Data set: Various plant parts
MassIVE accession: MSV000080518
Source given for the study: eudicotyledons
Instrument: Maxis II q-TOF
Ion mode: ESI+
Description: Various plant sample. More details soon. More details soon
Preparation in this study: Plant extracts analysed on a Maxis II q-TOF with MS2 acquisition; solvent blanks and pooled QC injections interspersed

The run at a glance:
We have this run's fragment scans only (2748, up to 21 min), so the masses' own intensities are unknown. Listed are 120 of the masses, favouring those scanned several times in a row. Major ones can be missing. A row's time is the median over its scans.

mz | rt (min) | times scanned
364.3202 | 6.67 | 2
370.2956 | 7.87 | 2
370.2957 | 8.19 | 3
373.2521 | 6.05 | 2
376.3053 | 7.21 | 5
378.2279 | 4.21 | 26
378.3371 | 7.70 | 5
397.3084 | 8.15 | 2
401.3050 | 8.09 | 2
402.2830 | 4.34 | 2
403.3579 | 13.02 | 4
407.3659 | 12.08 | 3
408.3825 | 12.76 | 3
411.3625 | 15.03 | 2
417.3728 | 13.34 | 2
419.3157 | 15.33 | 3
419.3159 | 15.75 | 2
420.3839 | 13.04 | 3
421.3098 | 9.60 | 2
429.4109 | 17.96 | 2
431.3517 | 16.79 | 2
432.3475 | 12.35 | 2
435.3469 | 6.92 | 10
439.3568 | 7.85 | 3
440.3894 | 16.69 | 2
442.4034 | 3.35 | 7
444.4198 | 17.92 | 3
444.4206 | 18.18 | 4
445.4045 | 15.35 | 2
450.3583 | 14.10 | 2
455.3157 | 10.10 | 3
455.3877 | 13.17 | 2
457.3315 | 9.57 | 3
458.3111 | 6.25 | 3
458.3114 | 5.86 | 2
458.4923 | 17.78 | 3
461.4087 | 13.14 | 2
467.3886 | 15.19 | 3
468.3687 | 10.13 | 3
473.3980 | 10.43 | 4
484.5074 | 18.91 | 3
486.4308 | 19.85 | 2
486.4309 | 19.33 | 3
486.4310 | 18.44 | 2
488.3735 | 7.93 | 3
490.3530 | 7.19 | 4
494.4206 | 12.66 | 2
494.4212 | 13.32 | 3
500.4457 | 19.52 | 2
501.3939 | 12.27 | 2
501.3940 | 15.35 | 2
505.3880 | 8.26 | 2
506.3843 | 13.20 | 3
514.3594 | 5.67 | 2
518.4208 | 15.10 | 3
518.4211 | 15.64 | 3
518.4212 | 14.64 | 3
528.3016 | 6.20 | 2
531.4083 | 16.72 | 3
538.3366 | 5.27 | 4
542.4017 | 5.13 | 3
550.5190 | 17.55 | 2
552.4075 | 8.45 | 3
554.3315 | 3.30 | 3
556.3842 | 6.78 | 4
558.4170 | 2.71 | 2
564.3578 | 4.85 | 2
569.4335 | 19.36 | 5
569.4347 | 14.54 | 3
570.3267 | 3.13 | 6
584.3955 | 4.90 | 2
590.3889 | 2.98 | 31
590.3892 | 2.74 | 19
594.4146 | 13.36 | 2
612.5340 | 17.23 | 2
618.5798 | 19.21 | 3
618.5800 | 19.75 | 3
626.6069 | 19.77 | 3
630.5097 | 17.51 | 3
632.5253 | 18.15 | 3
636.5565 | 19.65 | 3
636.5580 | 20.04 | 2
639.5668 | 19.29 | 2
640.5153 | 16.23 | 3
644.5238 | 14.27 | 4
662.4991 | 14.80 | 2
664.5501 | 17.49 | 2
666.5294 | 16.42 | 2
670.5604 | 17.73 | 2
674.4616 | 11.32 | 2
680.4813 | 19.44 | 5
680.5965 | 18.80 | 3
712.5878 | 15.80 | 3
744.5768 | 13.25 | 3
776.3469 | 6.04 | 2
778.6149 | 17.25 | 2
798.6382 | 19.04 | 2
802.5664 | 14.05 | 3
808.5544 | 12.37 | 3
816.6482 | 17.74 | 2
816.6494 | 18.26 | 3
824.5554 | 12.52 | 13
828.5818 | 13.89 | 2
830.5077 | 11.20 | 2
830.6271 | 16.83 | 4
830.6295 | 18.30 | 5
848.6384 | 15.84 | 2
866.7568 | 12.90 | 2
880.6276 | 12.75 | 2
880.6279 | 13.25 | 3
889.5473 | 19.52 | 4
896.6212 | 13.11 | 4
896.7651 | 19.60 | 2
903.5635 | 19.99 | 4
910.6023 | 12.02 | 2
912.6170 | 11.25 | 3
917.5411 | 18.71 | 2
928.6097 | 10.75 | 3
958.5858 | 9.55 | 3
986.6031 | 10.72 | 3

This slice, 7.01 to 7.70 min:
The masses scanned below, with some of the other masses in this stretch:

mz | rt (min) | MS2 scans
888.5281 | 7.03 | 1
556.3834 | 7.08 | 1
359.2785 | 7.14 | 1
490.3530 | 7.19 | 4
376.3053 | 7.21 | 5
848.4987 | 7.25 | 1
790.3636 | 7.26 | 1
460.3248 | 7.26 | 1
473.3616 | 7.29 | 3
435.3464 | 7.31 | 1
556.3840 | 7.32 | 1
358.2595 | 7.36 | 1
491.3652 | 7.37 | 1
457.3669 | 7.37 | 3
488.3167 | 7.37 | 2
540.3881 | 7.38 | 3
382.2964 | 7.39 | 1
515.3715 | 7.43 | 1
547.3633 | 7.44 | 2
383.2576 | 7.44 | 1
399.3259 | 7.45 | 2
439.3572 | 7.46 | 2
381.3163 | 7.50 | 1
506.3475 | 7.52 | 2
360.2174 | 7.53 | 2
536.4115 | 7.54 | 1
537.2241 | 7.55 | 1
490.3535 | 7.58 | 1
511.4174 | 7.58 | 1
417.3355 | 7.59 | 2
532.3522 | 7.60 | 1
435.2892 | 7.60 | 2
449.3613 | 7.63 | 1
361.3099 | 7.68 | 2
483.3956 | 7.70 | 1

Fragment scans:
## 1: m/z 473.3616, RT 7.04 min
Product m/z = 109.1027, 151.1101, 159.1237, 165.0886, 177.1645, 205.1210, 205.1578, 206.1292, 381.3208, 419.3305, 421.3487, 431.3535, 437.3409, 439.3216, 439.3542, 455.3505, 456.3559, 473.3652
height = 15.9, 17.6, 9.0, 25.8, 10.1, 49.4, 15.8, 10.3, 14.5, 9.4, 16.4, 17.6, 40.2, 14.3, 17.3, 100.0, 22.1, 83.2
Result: The ion is C30H49O4+.
Fragment ions: 177.1645: C13H21+; 205.1578: C14H21O+; 206.1292: C13H18O2+•; 419.3305: C30H43O+ (loss of 3 H2O); 431.3535: C28H47O3+ (loss of C2H2O); 437.3409: C30H45O2+ (loss of 2 H2O); 439.3216: C29H43O3+; 455.3505: C30H47O3+ (loss of H2O); 473.3652: C30H49O4+ (precursor)

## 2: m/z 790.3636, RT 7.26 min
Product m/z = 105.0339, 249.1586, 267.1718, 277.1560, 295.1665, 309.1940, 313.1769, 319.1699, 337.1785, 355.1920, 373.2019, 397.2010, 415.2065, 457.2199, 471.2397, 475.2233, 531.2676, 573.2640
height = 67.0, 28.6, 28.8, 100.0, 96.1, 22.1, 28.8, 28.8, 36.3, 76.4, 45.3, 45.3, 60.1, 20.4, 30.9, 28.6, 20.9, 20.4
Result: The ion is C40H56NO15+.
Fragment ions: 105.0339: C7H5O+; 309.1940: C17H27NO4+•; 319.1699: C22H23O2+; 337.1785: C22H25O3+; 355.1920: C25H25NO+•; 373.2019: C22H29O5+; 397.2010: C24H29O5+; 415.2065: C31H27O+; 457.2199: C26H33O7+; 531.2676: C25H41NO11+•

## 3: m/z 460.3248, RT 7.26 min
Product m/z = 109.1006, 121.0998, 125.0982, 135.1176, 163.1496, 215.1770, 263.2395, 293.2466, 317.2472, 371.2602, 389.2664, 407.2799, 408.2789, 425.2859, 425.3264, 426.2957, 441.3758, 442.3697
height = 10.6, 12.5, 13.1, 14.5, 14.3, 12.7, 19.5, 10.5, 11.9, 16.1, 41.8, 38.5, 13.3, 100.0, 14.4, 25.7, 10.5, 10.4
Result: Ion formula probably C24H46NO7+. A better scan would help confirm this.

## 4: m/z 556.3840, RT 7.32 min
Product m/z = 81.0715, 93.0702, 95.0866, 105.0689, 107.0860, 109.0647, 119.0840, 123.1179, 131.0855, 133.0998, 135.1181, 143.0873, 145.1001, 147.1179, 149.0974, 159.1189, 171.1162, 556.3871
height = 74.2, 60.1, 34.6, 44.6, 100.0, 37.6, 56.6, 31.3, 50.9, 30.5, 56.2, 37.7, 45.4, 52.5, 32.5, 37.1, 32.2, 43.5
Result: The ion is C30H54NO8+.

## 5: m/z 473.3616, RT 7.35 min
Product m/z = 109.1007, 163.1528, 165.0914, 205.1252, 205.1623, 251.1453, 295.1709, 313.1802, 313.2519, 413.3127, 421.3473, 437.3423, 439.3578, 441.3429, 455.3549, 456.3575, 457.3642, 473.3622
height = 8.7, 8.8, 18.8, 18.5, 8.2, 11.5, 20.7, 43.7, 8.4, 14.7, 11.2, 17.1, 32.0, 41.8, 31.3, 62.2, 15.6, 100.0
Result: The ion is C30H49O4+.

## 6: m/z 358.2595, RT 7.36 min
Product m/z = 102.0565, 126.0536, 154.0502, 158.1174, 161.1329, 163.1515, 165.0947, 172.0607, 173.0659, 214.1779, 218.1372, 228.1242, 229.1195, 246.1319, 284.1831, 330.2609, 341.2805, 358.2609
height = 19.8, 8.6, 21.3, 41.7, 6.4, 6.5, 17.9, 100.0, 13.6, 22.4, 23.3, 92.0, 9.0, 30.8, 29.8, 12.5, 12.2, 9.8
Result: Fragments with one fitting formula: 158.1174 C8H16NO2+, 154.0502 C7H8NO3+. No confident formula. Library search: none.

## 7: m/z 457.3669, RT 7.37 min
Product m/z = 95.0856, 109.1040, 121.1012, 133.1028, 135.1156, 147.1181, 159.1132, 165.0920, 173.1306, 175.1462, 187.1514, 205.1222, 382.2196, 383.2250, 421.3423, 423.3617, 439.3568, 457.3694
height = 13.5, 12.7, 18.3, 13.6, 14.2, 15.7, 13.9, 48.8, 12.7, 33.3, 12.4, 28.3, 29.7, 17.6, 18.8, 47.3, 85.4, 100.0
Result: The ion is C30H49O3+.

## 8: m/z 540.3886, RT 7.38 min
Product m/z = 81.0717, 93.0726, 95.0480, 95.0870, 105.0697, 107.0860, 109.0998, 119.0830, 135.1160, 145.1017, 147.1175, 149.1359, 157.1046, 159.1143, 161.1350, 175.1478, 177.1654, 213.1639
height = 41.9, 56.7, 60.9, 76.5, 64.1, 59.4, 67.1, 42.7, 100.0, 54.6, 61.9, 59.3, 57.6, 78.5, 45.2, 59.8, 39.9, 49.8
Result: Ion formula probably C30H54NO7+. This ion alone may not settle the call.

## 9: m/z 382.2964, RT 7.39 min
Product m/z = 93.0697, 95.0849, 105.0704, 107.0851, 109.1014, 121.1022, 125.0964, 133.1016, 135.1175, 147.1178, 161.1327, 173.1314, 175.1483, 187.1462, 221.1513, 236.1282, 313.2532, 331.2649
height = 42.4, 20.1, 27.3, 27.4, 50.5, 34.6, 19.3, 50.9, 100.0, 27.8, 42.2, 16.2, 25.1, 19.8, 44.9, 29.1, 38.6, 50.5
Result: Ion formula probably C22H40NO4+.
Fragment ions: 93.0697: C7H9+; 95.0849: C7H11+; 105.0704: C8H9+; 107.0851: C8H11+; 109.1014: C8H13+; 125.0964: C8H13O+

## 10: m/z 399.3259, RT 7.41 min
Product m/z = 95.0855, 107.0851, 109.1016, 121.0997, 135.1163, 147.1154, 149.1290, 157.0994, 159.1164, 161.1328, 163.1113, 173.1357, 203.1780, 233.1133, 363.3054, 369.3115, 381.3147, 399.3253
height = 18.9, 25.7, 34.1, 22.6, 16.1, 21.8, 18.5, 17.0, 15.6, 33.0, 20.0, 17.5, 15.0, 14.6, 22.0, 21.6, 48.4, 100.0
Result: The ion is C27H43O2+.
Fragment ions: 95.0855: C7H11+; 107.0851: C8H11+; 109.1016: C8H13+; 163.1113: C11H15O+; 363.3054: C27H39+ (loss of 2 H2O); 381.3147: C27H41O+ (loss of H2O); 399.3253: C27H43O2+ (precursor)

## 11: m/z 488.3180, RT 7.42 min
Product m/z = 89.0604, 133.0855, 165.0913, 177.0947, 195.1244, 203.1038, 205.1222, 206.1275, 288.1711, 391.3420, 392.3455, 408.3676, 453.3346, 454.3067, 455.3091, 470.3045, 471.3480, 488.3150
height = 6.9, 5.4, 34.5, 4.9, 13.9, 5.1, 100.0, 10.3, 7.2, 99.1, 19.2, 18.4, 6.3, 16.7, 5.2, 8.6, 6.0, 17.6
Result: Fragments with one fitting formula: 165.0913 C10H13O2+, 89.0604 C4H9O2+. No confident formula. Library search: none.

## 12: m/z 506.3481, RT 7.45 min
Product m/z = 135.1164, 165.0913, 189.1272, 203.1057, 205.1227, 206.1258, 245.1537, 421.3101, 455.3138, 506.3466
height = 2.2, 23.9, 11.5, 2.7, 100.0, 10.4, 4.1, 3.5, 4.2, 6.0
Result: C29H48NO6+; most likely C29H44O6 as [M+NH4]+. No structure assigned.
Fragment ions: 165.0913: C10H13O2+; 189.1272: C13H17O+; 205.1227: C13H17O2+; 245.1537: C16H21O2+; 506.3466: C29H48NO6+ (precursor)

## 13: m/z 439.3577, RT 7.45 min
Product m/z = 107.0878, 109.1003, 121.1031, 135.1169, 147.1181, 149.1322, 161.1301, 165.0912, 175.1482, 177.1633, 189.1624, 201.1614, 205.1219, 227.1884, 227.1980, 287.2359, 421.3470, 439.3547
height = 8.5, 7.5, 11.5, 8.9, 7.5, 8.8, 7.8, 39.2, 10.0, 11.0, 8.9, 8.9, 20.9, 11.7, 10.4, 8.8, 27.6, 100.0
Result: The ion is C30H47O2+.
Fragment ions: 109.1003: C8H13+; 165.0912: C10H13O2+; 177.1633: C13H21+; 205.1219: C13H17O2+; 287.2359: C20H31O+ (loss of C10H16O); 421.3470: C30H45O+ (loss of H2O); 439.3547: C30H47O2+ (precursor)

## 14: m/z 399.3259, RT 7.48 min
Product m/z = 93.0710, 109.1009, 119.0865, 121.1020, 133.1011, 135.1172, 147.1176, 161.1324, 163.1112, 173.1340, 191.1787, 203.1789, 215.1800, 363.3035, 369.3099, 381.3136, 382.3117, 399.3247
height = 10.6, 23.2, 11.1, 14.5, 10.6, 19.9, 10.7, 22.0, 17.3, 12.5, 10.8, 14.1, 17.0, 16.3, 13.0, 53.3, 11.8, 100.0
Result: The ion is C27H43O2+.
Fragment ions: 109.1009: C8H13+; 163.1112: C11H15O+; 191.1787: C14H23+; 215.1800: C16H23+ (loss of C11H20O2); 363.3035: C27H39+ (loss of 2 H2O); 381.3136: C27H41O+ (loss of H2O); 399.3247: C27H43O2+ (precursor)

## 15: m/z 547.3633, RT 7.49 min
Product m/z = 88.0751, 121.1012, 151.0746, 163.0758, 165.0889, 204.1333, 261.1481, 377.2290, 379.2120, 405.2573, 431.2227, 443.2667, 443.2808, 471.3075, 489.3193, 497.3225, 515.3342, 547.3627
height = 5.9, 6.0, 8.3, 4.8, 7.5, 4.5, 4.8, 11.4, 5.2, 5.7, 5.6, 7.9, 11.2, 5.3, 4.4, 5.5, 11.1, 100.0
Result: Fragments with one fitting formula: 88.0751 C4H10NO+. No confident formula. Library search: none.

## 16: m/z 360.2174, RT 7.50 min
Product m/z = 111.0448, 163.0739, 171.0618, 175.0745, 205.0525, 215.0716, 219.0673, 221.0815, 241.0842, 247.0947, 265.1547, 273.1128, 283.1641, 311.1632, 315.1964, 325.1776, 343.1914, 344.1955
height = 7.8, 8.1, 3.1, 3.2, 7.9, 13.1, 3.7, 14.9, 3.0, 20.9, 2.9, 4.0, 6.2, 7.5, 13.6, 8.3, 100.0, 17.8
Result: Losses from the precursor: NH3 to 343.1914, CH3NO to 315.1964. Ranked ion formulas (unconfirmed): C21H30NO4+, score 0.58. The first would be C21H26O4 as [M+NH4]+. Under C21H30NO4+: assigned product ions: 343.1914 C21H27O4+, 315.1964 C20H27O3+, 311.1632 C20H23O3+, 221.0815 C12H13O4+, 111.0448 C6H7O2+. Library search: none.

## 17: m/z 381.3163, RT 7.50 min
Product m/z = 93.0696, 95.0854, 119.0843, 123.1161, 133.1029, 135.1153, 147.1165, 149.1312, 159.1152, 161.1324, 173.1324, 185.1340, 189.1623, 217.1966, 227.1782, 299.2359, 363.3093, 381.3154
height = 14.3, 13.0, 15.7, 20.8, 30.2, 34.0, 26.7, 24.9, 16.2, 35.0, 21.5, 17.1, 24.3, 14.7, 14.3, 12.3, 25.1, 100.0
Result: Ion formula probably C27H41O+. This ion alone may not settle the call.

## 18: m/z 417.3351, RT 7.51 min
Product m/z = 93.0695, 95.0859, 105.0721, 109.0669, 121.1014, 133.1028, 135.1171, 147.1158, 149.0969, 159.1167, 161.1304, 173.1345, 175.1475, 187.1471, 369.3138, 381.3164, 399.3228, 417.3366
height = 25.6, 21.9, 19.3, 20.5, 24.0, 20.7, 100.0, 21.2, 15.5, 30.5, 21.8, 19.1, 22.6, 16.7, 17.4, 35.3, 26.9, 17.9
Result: The ion is C27H45O3+.
Candidates for C27H44O3 [M+H]+, with the chance of each: Calcitriol, C=C1C(=CC=C2CCCC3(C)C2CCC3C(C)CCCC(C)(C)O)CC(O)CC1O (0.24); epoxy-7alpha-hydroxycholesterol, CC(CCC1OC1(C)C)C1CCC2C3C(O)C=C4CC(O)CCC4(C)C3CCC12C (0.21); Secalciferol, C=C1CCC(O)CC1=CC=C1CCCC2(C)C1CCC2C(C)CCC(O)C(C)(C)O (0.20); Tacalcitol, C=C1C(=CC=C2CCCC3(C)C2CCC3C(C)CCC(O)C(C)C)CC(O)CC1O (0.13); none of these (0.22)
Fragment ions: 93.0695: C7H9+; 95.0859: C7H11+; 149.0969: C10H13O+; 187.1471: C14H19+; 369.3138: C26H41O+ (loss of CH4O2); 381.3164: C27H41O+ (loss of 2 H2O); 417.3366: C27H45O3+ (precursor)

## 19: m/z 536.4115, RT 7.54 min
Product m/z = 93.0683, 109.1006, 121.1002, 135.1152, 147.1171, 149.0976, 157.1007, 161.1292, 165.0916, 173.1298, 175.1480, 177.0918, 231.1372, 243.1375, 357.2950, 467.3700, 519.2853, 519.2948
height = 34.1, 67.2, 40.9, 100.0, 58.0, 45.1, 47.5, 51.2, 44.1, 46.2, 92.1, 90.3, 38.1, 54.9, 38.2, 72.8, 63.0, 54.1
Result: Fragments with one fitting formula: 165.0916 C10H13O2+, 157.1007 C12H13+, 109.1006 C8H13+. No confident formula. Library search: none.

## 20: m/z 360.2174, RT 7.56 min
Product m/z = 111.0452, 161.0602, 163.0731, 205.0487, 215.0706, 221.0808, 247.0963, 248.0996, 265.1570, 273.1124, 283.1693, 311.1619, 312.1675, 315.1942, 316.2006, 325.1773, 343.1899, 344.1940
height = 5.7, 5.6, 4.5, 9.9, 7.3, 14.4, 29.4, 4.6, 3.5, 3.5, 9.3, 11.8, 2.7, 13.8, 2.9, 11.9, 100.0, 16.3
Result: C21H30NO4+; most likely C21H26O4 as [M+NH4]+. No structure assigned.
Fragment ions: 161.0602: C10H9O2+ (loss of C11H21NO2); 205.0487: C11H9O4+ (loss of C10H21N); 215.0706: C13H11O3+ (loss of C8H19NO); 221.0808: C12H13O4+ (loss of C9H17N); 247.0963: C14H15O4+ (loss of C7H15N); 283.1693: C19H23O2+ (loss of C2H7NO2); 315.1942: C20H27O3+ (loss of CH3NO); 343.1899: C21H27O4+ (loss of NH3)

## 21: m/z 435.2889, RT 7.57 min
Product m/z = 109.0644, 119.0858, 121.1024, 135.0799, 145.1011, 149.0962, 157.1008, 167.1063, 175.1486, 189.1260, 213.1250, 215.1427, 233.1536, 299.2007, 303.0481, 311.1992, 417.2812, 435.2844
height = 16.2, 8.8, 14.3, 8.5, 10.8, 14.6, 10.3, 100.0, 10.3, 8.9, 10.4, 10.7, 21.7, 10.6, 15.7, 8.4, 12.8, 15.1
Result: The ion is C29H39O3+.
Fragment ions: 109.0644: C7H9O+; 119.0858: C9H11+; 135.0799: C9H11O+; 145.1011: C11H13+; 149.0962: C10H13O+; 157.1008: C12H13+; 167.1063: C10H15O2+; 215.1427: C15H19O+; 233.1536: C15H21O2+; 299.2007: C20H27O2+ (loss of C9H12O); 311.1992: C21H27O2+ (loss of C8H12O); 435.2844: C29H39O3+ (precursor)

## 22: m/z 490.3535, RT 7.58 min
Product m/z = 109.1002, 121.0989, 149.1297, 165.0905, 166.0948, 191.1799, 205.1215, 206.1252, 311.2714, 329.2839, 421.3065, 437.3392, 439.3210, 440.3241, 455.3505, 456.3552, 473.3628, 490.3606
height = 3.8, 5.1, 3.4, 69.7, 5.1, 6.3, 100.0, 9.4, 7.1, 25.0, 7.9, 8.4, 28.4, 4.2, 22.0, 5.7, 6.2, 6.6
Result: C29H48NO5+; most likely C29H44O5 as [M+NH4]+. No structure assigned.
Fragment ions: 165.0905: C10H13O2+; 191.1799: C14H23+; 205.1215: C13H17O2+; 329.2839: C23H37O+ (loss of C6H11NO4)

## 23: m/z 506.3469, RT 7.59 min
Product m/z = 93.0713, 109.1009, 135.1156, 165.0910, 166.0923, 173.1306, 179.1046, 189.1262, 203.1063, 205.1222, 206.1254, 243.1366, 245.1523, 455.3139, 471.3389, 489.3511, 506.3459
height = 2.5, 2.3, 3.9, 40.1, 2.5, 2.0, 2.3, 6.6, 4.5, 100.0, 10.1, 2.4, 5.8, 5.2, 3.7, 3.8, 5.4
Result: C29H48NO6+; most likely C29H44O6 as [M+NH4]+. No structure assigned. Class: Prenol lipids.
Fragment ions: 165.0910: C10H13O2+; 203.1063: C13H15O2+; 205.1222: C13H17O2+; 506.3459: C29H48NO6+ (precursor)

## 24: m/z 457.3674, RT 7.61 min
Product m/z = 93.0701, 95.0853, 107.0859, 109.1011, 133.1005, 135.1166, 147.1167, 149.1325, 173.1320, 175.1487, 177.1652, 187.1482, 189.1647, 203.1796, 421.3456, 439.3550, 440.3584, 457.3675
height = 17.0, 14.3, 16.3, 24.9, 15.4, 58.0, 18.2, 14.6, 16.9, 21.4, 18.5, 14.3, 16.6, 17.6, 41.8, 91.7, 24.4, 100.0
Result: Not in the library, but it fragments like 2a-Acetoxy-3,22-stictandione (CC(=O)OC1CC2(C)C(CCC3(C)C2CCC2C4(C)CCC(C)(C)C(=O)C4CCC23C)C(C)(C)C1=O) offset by -42.0106 = -C2H2O. That gives C30H48O3 ([M+H]+). The link is tentative.
Fragment ions: 93.0701: C7H9+; 95.0853: C7H11+; 107.0859: C8H11+; 109.1011: C8H13+; 173.1320: C13H17+; 187.1482: C14H19+; 189.1647: C14H21+; 421.3456: C30H45O+ (loss of 2 H2O); 439.3550: C30H47O2+ (loss of H2O); 457.3675: C30H49O3+ (precursor)

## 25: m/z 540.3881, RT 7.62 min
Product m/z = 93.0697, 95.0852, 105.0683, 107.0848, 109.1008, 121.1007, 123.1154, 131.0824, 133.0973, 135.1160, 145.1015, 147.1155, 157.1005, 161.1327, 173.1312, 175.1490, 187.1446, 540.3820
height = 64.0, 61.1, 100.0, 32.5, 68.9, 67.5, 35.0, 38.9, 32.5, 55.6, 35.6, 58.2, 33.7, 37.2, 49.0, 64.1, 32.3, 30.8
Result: Ion formula probably C30H54NO7+.

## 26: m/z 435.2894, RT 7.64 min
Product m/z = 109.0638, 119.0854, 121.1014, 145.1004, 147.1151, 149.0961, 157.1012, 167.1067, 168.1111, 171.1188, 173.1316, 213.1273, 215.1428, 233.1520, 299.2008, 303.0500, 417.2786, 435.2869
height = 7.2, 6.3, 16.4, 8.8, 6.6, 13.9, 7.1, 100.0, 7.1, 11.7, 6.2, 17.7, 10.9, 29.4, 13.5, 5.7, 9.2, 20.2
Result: The ion is C29H39O3+.
Fragment ions: 119.0854: C9H11+; 145.1004: C11H13+; 149.0961: C10H13O+; 157.1012: C12H13+; 167.1067: C10H15O2+; 173.1316: C13H17+; 213.1273: C15H17O+; 215.1428: C15H19O+; 299.2008: C20H27O2+ (loss of C9H12O); 417.2786: C29H37O2+ (loss of H2O); 435.2869: C29H39O3+ (precursor)

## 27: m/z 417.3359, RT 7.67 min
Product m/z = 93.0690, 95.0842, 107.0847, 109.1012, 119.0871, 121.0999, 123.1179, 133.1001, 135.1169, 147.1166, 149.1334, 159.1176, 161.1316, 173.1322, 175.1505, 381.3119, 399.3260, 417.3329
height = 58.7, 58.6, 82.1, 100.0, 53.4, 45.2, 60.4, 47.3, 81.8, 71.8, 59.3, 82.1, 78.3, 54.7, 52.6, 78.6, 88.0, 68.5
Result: Losses from the precursor: H2O to 399.3260. Fragments with one fitting formula: 173.1322 C13H17+, 109.1012 C8H13+. No confident formula. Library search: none.

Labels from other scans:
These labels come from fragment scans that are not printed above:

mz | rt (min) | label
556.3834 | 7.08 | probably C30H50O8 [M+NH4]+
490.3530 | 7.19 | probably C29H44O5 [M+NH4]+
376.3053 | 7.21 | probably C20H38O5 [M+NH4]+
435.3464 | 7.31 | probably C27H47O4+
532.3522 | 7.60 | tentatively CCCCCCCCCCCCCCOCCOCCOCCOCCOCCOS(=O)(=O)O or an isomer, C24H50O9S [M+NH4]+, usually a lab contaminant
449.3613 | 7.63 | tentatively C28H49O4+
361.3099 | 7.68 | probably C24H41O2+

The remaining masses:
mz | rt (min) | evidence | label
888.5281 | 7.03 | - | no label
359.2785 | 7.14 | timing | probably [M+H]+ of the molecule that gives 376.3053 (C20H38O5)
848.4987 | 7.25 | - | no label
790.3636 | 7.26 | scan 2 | C40H56NO15+
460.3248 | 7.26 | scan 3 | tentatively C24H46NO7+
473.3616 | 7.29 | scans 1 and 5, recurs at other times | C30H49O4+ (perhaps background, or a peak's tail)
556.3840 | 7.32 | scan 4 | probably C30H54NO8+
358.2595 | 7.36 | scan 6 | no label
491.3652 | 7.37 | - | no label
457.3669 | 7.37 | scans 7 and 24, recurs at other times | probably C30H48O3 [M+H]+ (perhaps background, or a peak's tail)
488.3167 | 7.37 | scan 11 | no label
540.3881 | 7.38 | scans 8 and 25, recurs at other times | tentatively C30H54NO7+ (perhaps background, or a peak's tail)
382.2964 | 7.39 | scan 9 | tentatively C22H40NO4+
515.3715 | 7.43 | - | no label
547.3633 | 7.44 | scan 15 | no label
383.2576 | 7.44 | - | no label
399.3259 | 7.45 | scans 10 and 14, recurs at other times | C27H43O2+ (perhaps background, or a peak's tail)
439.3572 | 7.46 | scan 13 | C30H47O2+
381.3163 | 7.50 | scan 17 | tentatively C27H41O+
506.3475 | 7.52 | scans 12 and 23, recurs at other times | probably C29H44O6 [M+NH4]+ (perhaps background, or a peak's tail)
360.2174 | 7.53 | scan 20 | probably C21H26O4 [M+NH4]+
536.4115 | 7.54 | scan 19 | no label
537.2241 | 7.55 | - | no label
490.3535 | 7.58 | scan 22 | probably C29H44O5 [M+NH4]+
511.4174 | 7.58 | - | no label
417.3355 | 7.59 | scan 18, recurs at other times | C27H45O3+ (perhaps background, or a peak's tail)
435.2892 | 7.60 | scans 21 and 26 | C29H39O3+
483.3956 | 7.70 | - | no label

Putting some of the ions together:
- At 7.21 min, 2 masses probably come from one molecule, C20H38O5: 376.3053 [M+NH4]+ and 359.2785 [M+H]+.